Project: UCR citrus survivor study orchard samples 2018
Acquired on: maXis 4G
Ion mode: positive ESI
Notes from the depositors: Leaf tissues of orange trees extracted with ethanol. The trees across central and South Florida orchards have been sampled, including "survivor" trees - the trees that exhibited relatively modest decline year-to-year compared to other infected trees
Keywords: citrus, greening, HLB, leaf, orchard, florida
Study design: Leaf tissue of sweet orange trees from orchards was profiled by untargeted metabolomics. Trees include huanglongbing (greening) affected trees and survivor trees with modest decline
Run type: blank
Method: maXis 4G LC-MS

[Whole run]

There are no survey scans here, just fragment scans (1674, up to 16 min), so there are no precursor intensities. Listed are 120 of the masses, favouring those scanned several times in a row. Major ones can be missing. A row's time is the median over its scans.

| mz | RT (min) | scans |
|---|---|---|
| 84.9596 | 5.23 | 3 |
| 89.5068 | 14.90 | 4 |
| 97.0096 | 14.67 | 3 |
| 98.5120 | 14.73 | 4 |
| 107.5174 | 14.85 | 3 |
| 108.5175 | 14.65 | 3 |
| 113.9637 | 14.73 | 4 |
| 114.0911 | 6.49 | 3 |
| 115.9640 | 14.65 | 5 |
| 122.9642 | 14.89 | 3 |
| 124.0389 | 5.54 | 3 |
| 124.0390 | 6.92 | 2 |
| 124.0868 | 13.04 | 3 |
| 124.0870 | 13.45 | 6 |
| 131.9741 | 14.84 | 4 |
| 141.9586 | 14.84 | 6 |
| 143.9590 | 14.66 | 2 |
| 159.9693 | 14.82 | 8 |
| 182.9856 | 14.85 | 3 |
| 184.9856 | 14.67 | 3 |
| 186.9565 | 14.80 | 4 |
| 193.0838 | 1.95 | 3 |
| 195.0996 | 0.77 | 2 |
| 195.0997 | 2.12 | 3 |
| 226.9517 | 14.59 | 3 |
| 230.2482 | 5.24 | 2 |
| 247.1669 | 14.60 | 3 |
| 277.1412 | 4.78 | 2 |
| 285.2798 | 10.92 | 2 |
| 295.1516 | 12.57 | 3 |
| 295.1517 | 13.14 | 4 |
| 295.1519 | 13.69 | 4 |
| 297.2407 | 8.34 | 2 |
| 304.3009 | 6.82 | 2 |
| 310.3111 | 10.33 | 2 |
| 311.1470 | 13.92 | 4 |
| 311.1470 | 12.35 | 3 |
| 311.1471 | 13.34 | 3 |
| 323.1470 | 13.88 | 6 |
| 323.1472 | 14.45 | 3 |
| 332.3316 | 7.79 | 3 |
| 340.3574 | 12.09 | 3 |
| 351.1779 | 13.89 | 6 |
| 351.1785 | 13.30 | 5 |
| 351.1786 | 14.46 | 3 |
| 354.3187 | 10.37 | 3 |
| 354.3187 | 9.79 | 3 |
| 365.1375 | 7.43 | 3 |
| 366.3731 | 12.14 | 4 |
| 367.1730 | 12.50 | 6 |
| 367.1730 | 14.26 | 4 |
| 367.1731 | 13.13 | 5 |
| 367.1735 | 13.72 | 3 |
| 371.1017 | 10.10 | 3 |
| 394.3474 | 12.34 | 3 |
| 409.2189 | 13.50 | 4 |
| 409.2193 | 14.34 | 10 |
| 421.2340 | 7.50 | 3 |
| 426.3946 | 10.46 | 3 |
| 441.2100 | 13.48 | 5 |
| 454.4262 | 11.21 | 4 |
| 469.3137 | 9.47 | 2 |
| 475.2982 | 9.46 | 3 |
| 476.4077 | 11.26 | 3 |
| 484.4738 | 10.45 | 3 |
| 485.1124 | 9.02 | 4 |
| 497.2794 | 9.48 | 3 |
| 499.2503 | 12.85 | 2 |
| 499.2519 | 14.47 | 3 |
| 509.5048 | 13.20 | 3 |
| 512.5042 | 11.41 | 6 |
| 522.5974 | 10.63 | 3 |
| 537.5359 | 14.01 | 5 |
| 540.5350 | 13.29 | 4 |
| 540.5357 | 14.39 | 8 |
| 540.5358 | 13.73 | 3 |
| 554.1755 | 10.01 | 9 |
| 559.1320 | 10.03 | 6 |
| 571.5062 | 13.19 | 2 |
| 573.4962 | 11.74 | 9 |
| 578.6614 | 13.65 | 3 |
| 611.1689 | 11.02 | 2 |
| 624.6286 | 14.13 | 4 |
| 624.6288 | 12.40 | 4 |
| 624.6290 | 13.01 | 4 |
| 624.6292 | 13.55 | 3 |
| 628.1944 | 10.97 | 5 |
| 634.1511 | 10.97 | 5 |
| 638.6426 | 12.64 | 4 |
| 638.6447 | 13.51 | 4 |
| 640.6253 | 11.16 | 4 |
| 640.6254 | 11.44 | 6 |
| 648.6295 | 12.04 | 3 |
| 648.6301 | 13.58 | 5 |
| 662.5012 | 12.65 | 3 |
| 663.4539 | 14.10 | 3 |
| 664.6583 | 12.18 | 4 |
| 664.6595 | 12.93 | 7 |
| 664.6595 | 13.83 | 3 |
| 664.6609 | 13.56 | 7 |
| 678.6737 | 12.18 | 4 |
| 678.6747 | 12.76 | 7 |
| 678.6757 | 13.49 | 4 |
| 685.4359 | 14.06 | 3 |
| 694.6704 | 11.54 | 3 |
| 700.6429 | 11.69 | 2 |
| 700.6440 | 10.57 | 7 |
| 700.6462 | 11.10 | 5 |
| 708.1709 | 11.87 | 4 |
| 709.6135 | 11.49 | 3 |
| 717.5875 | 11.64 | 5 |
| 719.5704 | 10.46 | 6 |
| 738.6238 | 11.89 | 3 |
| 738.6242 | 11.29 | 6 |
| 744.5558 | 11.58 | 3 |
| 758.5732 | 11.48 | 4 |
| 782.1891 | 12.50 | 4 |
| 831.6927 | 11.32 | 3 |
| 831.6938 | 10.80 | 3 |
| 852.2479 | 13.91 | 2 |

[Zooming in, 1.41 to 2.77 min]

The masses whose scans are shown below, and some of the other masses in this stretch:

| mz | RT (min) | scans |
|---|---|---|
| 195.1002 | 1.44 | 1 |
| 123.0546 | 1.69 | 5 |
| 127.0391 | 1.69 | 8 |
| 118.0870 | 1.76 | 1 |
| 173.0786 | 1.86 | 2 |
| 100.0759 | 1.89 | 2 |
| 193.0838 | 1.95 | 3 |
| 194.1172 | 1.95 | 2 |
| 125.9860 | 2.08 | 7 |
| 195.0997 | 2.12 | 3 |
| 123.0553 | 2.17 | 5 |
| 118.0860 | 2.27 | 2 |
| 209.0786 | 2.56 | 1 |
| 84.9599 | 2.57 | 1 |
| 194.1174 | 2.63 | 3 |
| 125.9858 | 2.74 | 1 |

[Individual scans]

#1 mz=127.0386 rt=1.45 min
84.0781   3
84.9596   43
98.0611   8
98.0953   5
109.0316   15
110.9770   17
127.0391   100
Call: Ion formula probably C6H7O3+. This scan alone may not settle the call.

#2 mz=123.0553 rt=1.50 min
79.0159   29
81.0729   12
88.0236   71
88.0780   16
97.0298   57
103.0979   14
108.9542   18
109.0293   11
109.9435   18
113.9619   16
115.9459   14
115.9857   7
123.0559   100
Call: Ion formula probably C6H7N2O+. This scan alone may not settle the call. Some main peaks are unassigned, so the spectrum may be mixed.

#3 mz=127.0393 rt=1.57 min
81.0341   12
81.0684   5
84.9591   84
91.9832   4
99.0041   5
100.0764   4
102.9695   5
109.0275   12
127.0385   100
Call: Ion formula probably C6H7O3+.

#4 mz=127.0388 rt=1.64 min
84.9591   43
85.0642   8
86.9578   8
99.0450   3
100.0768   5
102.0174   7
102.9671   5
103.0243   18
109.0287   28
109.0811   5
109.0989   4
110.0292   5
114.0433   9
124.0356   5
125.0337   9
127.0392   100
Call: Ion formula probably C6H7O3+.

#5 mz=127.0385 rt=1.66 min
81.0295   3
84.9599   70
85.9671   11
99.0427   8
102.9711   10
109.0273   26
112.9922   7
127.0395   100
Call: Ion formula probably C6H7O3+. This scan alone may not settle the call.

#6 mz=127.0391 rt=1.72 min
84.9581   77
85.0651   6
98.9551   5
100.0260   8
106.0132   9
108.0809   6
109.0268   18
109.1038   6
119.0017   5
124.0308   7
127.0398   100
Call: Ion formula probably C6H7O3+.

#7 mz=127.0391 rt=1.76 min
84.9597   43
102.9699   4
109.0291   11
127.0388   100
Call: Ion formula probably C6H7O3+.

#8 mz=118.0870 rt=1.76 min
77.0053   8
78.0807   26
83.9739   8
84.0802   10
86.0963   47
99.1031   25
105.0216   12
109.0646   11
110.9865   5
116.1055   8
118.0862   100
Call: Ion formula probably C5H12NO2+. Another ion of the same compound would help confirm this.

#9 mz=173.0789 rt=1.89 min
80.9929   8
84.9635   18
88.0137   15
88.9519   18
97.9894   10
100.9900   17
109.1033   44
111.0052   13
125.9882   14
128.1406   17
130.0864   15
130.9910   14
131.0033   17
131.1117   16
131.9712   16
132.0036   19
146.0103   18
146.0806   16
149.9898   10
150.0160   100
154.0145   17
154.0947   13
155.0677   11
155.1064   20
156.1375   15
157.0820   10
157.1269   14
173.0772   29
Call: Precursor loses H2O to 155.0677.

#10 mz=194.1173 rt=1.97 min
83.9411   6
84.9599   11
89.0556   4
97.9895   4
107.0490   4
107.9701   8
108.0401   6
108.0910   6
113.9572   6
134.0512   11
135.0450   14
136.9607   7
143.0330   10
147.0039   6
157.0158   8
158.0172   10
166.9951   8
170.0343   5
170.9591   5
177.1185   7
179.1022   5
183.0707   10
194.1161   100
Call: Ion formula probably C11H16NO2+. The call may need more than this one scan.

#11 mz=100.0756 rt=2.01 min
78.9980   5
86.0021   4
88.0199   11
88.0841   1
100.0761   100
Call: Ion formula probably C5H10NO+.

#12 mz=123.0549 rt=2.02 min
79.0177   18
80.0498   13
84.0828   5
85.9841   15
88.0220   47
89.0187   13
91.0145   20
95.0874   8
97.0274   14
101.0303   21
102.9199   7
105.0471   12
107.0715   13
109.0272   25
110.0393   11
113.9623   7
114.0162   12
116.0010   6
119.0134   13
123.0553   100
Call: Ion formula probably C6H7N2O+. This scan alone may not settle the call.

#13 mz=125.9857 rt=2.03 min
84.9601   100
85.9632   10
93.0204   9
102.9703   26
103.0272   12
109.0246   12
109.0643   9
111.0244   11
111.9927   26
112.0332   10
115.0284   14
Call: Likely calcium adduct ion: CaC3H4NO2+. Confidence 0.85.

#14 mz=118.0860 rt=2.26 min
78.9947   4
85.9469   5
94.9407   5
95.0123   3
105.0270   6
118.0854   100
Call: Ion formula probably C5H12NO2+.

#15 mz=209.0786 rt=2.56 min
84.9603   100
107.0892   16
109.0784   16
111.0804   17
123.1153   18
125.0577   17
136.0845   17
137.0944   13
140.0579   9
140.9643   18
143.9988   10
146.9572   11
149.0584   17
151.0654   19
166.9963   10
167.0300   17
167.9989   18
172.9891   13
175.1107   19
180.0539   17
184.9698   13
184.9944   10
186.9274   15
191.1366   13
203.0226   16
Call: Precursor loses C2H4O2 to 149.0584. Fragments with one fitting formula: 111.0804 C7H11O+.

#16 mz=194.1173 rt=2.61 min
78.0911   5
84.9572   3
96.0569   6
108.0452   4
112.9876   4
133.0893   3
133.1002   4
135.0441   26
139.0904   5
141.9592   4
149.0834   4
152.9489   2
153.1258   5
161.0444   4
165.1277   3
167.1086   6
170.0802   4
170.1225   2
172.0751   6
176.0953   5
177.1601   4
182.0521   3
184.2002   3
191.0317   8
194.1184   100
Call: Likely formula C11H15NO2 ([M+H]+, ion C11H16NO2+).

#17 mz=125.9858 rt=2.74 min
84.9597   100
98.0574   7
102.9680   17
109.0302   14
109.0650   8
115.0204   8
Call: Likely calcium adduct ion: CaC3H4NO2+. Confidence 0.65.

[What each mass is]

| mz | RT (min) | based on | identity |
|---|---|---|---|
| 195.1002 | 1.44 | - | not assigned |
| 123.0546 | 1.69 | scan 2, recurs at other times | tentatively C6H7N2O+ (the spectrum may be mixed) (perhaps background, or a peak's tail) |
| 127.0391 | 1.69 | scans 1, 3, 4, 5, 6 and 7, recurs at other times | tentatively C6H7O3+ (perhaps background, or a peak's tail) |
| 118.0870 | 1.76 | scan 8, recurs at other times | tentatively C5H12NO2+ (perhaps background, or a peak's tail) |
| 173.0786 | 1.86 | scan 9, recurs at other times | not assigned (perhaps background, or a peak's tail) |
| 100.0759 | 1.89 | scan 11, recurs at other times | tentatively C5H10NO+ (perhaps background, or a peak's tail) |
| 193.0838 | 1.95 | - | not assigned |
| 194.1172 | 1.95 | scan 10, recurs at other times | tentatively C11H16NO2+ (perhaps background, or a peak's tail) |
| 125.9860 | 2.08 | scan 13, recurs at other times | probably a calcium adduct ion (perhaps background, or a peak's tail) |
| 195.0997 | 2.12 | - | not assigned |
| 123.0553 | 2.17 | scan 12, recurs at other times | tentatively C6H7N2O+ (perhaps background, or a peak's tail) |
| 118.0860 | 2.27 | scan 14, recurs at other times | tentatively C5H12NO2+ (perhaps background, or a peak's tail) |
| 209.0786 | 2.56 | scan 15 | not assigned |
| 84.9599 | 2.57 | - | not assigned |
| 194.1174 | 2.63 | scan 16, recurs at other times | probably C11H15NO2 [M+H]+ (perhaps background, or a peak's tail) |
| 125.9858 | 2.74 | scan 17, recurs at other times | probably a calcium adduct ion (perhaps background, or a peak's tail) |